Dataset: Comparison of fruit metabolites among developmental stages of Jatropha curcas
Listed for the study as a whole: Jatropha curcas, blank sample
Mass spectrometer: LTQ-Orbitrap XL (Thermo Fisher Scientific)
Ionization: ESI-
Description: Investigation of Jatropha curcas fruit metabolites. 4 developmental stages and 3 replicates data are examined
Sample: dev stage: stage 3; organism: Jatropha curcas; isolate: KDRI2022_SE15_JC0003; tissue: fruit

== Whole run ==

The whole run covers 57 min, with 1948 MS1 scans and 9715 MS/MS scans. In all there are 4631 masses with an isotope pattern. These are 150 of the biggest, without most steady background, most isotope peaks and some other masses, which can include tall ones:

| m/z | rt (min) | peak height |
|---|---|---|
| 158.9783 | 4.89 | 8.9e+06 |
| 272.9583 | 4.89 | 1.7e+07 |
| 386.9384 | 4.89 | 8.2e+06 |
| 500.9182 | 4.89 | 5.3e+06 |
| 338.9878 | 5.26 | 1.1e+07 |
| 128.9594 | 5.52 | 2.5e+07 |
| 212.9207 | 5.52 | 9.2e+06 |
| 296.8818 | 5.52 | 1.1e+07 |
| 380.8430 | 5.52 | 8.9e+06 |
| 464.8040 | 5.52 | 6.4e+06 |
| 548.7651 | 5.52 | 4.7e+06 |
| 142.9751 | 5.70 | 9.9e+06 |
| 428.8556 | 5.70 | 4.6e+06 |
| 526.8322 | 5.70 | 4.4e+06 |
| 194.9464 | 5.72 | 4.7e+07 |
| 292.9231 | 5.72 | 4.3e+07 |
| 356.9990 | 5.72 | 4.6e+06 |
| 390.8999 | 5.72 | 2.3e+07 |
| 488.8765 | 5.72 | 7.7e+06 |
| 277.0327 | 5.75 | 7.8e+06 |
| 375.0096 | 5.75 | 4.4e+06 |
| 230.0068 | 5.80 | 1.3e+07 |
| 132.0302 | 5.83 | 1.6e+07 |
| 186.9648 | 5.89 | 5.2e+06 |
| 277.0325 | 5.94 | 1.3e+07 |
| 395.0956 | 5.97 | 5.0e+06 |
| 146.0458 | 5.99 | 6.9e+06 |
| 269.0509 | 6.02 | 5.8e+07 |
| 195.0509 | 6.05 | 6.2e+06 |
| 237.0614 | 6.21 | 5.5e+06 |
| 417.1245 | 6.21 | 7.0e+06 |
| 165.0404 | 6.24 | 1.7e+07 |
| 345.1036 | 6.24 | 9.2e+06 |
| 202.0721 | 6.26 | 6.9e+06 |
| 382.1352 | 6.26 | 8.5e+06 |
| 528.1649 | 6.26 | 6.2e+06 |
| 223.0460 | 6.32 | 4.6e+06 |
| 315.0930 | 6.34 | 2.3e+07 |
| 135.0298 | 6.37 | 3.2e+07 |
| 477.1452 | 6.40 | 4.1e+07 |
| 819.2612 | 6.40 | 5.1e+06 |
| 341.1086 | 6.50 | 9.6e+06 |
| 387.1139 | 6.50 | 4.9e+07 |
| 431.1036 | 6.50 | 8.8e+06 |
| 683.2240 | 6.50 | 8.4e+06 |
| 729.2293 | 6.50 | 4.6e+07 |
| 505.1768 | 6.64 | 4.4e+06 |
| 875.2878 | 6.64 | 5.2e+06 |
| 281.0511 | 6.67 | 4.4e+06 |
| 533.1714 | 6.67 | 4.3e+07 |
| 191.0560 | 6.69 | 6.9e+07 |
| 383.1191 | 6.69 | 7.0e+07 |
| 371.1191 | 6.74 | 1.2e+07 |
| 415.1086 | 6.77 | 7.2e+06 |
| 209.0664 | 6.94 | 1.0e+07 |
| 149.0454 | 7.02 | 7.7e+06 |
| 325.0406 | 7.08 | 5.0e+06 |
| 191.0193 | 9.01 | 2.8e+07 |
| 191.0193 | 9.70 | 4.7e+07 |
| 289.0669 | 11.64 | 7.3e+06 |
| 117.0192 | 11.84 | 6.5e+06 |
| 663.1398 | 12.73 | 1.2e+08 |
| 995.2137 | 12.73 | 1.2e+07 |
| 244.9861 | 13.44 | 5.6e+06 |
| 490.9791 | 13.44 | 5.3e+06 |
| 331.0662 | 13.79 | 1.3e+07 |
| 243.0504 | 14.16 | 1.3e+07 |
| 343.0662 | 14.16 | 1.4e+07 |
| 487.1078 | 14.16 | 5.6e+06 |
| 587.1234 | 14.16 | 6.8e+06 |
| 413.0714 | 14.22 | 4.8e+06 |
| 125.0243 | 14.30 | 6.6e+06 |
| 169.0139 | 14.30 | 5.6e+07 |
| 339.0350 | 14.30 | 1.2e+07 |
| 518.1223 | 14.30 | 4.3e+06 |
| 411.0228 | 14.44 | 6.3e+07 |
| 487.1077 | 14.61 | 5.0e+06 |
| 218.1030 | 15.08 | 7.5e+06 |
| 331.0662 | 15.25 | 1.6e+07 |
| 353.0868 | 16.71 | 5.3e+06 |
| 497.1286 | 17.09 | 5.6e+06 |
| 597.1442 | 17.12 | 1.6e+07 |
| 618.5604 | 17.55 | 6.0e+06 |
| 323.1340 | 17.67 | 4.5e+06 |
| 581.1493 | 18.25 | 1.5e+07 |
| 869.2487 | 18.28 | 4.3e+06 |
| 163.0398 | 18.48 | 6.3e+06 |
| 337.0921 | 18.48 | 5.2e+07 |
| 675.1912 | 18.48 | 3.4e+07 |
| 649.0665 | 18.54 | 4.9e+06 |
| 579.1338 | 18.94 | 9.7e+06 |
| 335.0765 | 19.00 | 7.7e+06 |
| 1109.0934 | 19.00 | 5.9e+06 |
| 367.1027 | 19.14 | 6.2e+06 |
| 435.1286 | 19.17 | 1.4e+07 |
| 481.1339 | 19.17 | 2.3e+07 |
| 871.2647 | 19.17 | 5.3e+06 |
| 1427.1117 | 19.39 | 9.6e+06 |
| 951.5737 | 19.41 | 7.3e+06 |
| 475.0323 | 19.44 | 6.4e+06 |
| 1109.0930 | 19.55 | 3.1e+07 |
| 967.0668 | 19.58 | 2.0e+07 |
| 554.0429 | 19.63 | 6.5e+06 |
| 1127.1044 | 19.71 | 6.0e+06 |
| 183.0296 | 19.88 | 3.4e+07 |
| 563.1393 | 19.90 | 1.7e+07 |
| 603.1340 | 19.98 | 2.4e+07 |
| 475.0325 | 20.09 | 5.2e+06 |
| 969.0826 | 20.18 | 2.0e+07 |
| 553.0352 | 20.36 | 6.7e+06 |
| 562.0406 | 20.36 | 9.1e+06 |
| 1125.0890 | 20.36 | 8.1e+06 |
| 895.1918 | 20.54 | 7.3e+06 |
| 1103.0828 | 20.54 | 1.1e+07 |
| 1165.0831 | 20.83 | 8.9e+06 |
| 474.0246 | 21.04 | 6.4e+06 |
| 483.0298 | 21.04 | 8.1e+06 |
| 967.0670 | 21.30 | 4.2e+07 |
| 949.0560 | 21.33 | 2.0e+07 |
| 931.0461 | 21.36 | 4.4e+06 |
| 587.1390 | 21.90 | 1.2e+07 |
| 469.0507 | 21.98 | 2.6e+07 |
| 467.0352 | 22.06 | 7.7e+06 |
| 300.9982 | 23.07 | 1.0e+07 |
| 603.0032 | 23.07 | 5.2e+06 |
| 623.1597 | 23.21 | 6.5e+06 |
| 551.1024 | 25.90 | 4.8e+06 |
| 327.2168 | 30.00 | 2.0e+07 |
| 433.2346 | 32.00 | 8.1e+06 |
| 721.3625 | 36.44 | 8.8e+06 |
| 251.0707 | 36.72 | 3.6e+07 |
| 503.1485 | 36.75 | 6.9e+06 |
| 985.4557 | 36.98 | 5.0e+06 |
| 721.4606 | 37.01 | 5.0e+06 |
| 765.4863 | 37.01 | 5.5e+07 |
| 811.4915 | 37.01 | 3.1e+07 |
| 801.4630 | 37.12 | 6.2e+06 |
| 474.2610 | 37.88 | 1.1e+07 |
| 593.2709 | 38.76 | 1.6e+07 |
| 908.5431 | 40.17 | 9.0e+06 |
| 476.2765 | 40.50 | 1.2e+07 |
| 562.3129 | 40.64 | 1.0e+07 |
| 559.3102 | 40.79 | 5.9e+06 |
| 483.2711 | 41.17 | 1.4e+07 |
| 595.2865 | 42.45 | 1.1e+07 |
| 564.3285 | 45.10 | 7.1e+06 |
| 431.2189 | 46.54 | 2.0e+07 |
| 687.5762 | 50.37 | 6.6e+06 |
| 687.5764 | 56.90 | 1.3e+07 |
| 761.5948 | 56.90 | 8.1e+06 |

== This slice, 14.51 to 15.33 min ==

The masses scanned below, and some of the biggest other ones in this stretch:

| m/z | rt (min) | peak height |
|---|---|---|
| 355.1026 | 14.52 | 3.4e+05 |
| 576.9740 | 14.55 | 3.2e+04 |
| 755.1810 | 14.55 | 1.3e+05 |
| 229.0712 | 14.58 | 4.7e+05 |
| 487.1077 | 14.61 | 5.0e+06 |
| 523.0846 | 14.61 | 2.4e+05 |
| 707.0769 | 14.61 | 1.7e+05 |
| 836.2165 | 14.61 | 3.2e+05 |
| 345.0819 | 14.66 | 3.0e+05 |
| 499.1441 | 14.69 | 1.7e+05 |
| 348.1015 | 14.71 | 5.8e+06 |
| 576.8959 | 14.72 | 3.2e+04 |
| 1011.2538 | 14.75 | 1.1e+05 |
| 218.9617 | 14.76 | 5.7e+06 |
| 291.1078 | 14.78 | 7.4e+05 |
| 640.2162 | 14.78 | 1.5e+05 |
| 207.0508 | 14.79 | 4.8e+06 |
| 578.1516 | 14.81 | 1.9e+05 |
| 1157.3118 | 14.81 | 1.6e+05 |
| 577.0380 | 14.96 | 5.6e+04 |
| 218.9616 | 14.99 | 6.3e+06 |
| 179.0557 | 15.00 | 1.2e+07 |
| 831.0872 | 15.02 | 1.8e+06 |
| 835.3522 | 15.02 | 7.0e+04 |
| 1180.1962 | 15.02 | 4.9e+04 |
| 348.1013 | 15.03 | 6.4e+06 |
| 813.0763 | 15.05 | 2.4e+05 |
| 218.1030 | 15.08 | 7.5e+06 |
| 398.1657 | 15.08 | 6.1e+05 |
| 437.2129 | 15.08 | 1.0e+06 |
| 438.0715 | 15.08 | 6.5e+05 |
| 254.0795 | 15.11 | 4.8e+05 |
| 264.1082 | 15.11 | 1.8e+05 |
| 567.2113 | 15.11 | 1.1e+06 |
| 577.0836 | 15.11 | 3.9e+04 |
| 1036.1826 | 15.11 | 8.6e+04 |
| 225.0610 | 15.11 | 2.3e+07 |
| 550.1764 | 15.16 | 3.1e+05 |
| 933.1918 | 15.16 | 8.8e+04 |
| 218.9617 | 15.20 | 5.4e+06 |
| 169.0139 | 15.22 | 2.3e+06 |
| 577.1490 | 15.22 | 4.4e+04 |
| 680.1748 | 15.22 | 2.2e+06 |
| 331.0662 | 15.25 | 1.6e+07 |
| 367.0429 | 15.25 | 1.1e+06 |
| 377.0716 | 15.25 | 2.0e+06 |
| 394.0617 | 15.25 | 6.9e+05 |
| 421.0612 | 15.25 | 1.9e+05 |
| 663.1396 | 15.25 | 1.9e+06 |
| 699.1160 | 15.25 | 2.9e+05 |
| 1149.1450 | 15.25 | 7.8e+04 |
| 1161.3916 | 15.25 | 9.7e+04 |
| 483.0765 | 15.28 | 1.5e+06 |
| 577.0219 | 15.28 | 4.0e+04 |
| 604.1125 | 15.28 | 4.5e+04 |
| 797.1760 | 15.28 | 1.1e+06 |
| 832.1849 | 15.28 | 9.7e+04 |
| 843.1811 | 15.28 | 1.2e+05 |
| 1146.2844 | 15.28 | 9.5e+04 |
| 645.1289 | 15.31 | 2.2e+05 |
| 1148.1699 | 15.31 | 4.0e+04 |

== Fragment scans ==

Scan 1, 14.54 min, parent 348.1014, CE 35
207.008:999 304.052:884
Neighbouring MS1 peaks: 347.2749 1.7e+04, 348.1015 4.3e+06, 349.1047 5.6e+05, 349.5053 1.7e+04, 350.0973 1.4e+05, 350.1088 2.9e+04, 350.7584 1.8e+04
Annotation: Tentatively Ampicillin, CC1(C)SC2C(NC(=O)C(N)c3ccccc3)C(=O)N2C1C(=O)O or a related isomer (C16H19N3O4S, [M-H]-). A better scan would help confirm this. Estimated probability 0.68.

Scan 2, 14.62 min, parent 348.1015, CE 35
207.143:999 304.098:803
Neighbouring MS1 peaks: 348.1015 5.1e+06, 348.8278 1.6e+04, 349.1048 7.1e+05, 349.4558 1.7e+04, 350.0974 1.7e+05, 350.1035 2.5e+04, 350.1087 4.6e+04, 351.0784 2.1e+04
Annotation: Ion formula probably C16H18N3O4S-. A better scan would help confirm this. Much of the strong signal is not assigned to this ion.

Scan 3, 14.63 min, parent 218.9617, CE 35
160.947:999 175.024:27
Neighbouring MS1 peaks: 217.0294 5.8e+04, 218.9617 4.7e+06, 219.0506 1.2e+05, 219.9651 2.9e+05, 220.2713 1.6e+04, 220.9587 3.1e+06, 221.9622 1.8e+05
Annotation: Ion formula probably C8H5Cl2O3-. Much of the strong signal is not assigned to this ion.

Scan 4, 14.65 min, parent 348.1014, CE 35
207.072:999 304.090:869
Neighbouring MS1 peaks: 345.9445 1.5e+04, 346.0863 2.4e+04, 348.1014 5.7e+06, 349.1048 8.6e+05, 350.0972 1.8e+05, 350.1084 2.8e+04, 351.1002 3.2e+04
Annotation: Tentatively Ampicillin, CC1(C)SC2C(NC(=O)C(N)c3ccccc3)C(=O)N2C1C(=O)O or a related isomer (C16H19N3O4S, [M-H]-). A better scan would help confirm this. Estimated probability 0.68.

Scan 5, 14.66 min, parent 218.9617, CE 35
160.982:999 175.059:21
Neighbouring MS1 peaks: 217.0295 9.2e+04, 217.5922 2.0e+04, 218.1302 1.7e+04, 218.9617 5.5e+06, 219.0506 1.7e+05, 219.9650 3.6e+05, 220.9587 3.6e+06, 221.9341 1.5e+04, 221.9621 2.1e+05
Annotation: Ion formula probably C8H5Cl2O3-. Much of the strong signal is not assigned to this ion.

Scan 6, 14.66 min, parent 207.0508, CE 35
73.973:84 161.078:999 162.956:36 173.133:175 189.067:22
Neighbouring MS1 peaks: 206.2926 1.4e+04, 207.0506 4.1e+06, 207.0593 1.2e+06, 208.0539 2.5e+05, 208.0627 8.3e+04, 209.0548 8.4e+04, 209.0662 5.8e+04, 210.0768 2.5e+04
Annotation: Ion formula probably C7H11O7-. This ion alone may not settle the call. Much of the strong signal is not assigned to this ion.

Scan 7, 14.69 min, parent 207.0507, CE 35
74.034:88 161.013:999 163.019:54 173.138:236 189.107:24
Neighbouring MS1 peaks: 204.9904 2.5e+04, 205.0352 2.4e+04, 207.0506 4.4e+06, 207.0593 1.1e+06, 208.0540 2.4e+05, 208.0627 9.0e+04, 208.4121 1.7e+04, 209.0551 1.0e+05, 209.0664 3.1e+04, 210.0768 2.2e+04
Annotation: Ion formula probably C7H11O7-. This ion alone may not settle the call. Much of the strong signal is not assigned to this ion.

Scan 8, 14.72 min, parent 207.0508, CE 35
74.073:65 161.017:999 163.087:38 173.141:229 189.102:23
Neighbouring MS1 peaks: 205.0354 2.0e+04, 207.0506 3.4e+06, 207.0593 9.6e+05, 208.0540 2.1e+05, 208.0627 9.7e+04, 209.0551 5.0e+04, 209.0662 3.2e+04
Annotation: Ion formula probably C7H11O7-. This ion alone may not settle the call. Much of the strong signal is not assigned to this ion.

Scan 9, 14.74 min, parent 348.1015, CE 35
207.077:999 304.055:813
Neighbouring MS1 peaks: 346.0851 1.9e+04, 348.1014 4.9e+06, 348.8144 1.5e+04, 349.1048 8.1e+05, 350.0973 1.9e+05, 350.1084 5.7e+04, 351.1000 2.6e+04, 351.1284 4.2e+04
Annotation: Tentatively Ampicillin, CC1(C)SC2C(NC(=O)C(N)c3ccccc3)C(=O)N2C1C(=O)O or a related isomer (C16H19N3O4S, [M-H]-). A better scan would help confirm this. Estimated probability 0.68.

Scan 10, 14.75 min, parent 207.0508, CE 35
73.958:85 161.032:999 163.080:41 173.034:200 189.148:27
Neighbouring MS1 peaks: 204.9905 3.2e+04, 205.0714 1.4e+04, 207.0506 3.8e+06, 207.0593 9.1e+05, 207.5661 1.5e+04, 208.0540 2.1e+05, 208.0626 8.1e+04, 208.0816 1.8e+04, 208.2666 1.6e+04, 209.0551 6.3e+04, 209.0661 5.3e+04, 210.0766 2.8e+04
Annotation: Ion formula probably C7H11O7-. This ion alone may not settle the call. Much of the strong signal is not assigned to this ion.

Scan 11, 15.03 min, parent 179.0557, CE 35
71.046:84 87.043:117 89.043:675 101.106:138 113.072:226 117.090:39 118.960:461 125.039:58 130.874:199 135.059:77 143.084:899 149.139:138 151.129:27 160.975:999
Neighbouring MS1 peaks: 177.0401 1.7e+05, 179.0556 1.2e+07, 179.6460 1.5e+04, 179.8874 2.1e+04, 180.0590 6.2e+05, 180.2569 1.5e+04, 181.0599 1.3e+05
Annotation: Ion formula probably C6H11O6-. A better scan would help confirm this. Much of the strong signal is not assigned to this ion.

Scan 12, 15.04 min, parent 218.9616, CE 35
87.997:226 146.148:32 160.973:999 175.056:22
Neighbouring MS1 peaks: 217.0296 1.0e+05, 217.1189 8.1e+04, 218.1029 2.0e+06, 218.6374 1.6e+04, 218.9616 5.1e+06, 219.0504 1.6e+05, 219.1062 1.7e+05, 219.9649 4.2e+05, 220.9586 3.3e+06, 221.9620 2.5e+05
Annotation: Ion formula probably C8H5Cl2O3-. A better scan would help confirm this. Much of the strong signal is not assigned to this ion.

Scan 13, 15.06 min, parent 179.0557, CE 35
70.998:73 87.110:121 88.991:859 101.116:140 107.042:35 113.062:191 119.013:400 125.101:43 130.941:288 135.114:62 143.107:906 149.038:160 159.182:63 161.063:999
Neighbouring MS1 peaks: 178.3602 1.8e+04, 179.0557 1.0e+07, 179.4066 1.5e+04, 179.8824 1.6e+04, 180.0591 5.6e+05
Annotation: Ion formula probably C6H11O6-. A better scan would help confirm this. Much of the strong signal is not assigned to this ion.

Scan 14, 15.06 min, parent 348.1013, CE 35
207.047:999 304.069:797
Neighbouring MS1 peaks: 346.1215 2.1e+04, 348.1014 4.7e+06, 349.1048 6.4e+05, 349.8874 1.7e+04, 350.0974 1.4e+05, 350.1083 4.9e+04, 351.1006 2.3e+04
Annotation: Tentatively Ampicillin, CC1(C)SC2C(NC(=O)C(N)c3ccccc3)C(=O)N2C1C(=O)O or a related isomer (C16H19N3O4S, [M-H]-). A better scan would help confirm this. Estimated probability 0.54.

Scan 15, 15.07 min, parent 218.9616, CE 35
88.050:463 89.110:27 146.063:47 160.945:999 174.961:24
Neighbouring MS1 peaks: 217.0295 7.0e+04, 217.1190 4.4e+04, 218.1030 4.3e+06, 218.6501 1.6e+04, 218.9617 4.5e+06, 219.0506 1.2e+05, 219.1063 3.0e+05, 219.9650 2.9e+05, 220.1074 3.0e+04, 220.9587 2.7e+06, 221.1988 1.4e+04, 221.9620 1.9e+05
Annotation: Ion formula probably C8H5Cl2O3-. A better scan would help confirm this. Much of the strong signal is not assigned to this ion.

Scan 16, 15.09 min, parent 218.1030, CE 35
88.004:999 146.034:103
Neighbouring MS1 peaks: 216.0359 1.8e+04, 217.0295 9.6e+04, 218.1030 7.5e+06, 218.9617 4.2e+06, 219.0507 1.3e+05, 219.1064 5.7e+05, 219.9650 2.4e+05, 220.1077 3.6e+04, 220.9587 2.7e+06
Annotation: Ion formula probably C9H16NO5-. A better scan would help confirm this. Estimated probability 0.88.
Structure candidates for C9H17NO5 [M-H]-, most likely first:
21% pantothenic acid, CC(C)(CO)C(O)C(=O)NCCC(=O)O
79% not listed

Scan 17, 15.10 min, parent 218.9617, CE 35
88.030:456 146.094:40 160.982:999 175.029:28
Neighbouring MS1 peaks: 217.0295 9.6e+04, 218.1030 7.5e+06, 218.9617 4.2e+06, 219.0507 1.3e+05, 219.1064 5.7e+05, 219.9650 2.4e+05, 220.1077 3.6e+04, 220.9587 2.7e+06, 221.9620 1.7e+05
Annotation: Ion formula probably C8H5Cl2O3-. A better scan would help confirm this. Much of the strong signal is not assigned to this ion.

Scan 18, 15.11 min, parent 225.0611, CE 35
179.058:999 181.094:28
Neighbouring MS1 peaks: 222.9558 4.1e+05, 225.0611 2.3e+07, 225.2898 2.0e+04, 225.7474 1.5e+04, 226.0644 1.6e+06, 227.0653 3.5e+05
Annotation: Ion formula probably C7H13O8-. This ion alone may not settle the call.

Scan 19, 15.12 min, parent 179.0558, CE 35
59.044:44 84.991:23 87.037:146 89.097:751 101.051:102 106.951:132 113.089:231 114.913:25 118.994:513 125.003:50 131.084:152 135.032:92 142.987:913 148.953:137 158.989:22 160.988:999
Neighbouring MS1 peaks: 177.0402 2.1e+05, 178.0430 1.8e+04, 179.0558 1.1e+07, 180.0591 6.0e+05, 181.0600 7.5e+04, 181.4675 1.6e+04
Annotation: Ion formula probably C6H11O6-. A better scan would help confirm this. Much of the strong signal is not assigned to this ion.

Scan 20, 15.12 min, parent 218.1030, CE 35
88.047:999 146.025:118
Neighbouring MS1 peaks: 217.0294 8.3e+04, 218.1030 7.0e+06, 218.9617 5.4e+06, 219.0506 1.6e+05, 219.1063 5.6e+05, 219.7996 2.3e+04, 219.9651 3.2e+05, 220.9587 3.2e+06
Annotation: Ion formula probably C9H16NO5-. A better scan would help confirm this. Much of the strong signal is not assigned to this ion.

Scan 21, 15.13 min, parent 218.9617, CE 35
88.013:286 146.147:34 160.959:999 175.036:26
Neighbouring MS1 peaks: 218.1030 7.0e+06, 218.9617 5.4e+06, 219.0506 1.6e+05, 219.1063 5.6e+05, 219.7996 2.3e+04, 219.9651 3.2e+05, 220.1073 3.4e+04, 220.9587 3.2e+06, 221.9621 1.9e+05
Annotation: Ion formula C8H5Cl2O3-; adduct and structure open. A better scan would help confirm this. Much of the strong signal is not assigned to this ion.

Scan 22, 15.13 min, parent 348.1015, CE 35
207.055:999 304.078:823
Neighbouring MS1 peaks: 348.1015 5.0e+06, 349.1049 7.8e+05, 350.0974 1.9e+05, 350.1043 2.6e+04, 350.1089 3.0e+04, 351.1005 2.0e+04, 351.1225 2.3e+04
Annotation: Tentatively Ampicillin, CC1(C)SC2C(NC(=O)C(N)c3ccccc3)C(=O)N2C1C(=O)O or a related isomer (C16H19N3O4S, [M-H]-). Estimated probability 0.64.
Structure candidates for C16H19N3O4S [M-H]-, most likely first:
32% Ampicillin, CC1(C)SC2C(NC(=O)C(N)c3ccccc3)C(=O)N2C1C(=O)O
5% Penicillin T, CC1(C)SC2C(NC(=O)Cc3ccc(N)cc3)C(=O)N2C1C(=O)O
63% not listed

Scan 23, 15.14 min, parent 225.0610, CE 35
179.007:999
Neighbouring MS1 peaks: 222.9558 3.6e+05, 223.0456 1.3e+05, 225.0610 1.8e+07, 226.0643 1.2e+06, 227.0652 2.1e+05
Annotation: Ion formula probably C7H13O8-. This ion alone may not settle the call. Much of the strong signal is not assigned to this ion.

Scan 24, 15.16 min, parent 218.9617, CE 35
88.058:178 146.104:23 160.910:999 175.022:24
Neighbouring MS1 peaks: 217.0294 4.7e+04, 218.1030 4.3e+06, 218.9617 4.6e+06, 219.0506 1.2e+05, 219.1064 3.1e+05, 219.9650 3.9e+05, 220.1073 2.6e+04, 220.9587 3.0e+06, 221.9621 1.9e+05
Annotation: Ion formula probably C8H5Cl2O3-. A better scan would help confirm this. Much of the strong signal is not assigned to this ion.

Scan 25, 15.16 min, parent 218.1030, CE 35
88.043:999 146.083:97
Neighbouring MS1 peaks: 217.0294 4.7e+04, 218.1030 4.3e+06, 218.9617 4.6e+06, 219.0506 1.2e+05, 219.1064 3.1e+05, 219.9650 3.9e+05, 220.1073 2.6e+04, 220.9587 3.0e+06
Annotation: Ion formula probably C9H16NO5-. A better scan would help confirm this. Much of the strong signal is not assigned to this ion.

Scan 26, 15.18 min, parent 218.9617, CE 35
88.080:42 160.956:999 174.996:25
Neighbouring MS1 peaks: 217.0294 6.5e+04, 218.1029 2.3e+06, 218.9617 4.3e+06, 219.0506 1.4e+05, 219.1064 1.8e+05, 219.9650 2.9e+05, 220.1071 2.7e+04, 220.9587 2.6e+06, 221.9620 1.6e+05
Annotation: Ion C8H5Cl2O3-, likely [M-H]- of C8H6Cl2O3; structure open. Estimated probability 0.89.
Structure candidates for C8H6Cl2O3 [M-H]-, most likely first:
32% 2,4-Dichlorophenoxyacetic acid, O=C(O)COc1ccc(Cl)cc1Cl
12% 3,4-dichlorophenoxyacetic acid, O=C(O)COc1ccc(Cl)c(Cl)c1
56% not listed

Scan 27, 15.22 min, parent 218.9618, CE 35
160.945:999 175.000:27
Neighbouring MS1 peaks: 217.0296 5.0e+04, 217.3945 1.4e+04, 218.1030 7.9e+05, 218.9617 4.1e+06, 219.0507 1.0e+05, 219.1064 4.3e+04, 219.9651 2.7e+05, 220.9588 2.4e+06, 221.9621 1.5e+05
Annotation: Ion formula probably C8H5Cl2O3-. A better scan would help confirm this. Much of the strong signal is not assigned to this ion.

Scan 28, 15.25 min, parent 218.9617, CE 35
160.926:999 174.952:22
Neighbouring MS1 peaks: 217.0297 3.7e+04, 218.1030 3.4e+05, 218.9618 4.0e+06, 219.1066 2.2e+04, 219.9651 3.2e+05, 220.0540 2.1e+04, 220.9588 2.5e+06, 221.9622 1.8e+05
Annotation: Ion formula probably C8H5Cl2O3-. A better scan would help confirm this. Much of the strong signal is not assigned to this ion.

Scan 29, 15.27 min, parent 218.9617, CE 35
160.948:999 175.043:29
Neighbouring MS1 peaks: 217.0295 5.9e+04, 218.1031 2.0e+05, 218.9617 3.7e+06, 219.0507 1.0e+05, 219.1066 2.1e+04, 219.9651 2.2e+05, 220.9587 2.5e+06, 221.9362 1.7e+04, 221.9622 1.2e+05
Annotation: [M-H]- of C8H6Cl2O3; best candidate, uncertain: 2,4-Dichlorophenoxyacetic acid, O=C(O)COc1ccc(Cl)cc1Cl. Much of the strong signal is not assigned to this ion.

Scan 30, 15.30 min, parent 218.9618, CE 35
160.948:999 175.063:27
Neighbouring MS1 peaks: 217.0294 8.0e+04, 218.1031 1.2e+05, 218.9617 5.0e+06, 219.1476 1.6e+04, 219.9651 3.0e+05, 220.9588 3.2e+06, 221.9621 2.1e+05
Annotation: Ion formula probably C8H5Cl2O3-. A better scan would help confirm this. Much of the strong signal is not assigned to this ion.

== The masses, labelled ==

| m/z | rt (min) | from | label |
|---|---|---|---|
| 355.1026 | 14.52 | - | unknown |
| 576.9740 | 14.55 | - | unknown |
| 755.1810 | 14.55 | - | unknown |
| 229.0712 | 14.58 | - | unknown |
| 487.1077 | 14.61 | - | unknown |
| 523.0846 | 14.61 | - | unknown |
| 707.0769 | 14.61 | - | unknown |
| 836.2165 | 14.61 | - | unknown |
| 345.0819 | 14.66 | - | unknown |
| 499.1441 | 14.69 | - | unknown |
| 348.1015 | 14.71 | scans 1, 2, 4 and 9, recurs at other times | tentatively Ampicillin or an isomer, C16H19N3O4S [M-H]- (perhaps background, or a peak's tail) |
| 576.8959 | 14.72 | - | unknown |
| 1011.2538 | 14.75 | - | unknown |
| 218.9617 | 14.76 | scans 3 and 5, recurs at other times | tentatively C8H5Cl2O3- (the spectrum may be mixed) (perhaps background, or a peak's tail) |
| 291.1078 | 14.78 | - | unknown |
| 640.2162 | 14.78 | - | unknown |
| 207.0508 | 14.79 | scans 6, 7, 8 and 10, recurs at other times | tentatively C7H11O7- (the spectrum may be mixed) (perhaps background, or a peak's tail) |
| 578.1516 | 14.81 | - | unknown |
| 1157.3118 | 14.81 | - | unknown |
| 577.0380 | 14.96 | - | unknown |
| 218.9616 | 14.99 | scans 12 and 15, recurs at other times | tentatively C8H5Cl2O3- (the spectrum may be mixed) (perhaps background, or a peak's tail) |
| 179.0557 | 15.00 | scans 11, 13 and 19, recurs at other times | tentatively C6H11O6- (the spectrum may be mixed) (perhaps background, or a peak's tail) |
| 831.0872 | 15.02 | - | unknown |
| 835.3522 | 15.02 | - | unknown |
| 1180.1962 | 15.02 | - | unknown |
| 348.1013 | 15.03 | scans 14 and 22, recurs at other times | tentatively Ampicillin or an isomer, C16H19N3O4S [M-H]- (perhaps background, or a peak's tail) |
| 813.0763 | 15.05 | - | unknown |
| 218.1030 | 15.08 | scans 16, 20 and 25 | tentatively C9H16NO5-, which with 264.1082, 254.0795 and 437.2129 fits [M-H]- of C9H17NO5 |
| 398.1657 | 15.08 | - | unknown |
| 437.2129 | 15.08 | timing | probably [2M-H]- of the molecule that gives 218.1030 (tentatively C9H17NO5) |
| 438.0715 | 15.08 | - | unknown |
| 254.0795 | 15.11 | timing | probably [M+Cl]- of the molecule that gives 218.1030 (tentatively C9H17NO5) |
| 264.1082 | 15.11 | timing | probably [M+HCOO]- of the molecule that gives 218.1030 (tentatively C9H17NO5) |
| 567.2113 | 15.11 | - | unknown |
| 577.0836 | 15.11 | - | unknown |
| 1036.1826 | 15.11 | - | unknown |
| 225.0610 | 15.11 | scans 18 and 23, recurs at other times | tentatively C7H13O8- (perhaps background, or a peak's tail) |
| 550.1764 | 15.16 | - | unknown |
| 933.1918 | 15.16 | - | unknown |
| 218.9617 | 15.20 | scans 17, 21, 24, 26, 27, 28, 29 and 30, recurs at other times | tentatively 2,4-Dichlorophenoxyacetic acid, C8H6Cl2O3 [M-H]- (the spectrum may be mixed) (perhaps background, or a peak's tail) |
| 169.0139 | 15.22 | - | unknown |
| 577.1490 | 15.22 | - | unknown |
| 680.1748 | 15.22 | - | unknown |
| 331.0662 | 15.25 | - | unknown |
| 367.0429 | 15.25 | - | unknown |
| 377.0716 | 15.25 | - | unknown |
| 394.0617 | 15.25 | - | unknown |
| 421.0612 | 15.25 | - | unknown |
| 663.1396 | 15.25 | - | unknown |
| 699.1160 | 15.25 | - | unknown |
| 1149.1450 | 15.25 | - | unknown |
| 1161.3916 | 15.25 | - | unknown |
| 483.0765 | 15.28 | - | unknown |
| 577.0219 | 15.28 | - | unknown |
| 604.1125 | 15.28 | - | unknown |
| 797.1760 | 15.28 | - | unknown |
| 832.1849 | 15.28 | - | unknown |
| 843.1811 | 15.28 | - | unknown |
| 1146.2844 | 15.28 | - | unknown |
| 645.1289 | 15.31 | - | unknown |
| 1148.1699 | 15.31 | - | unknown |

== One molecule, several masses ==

- At 15.08 min, 4 masses probably come from one molecule, C9H17NO5: 218.1030 [M-H]-, 264.1082 [M+HCOO]-, 254.0795 [M+Cl]- and 437.2129 [2M-H]-.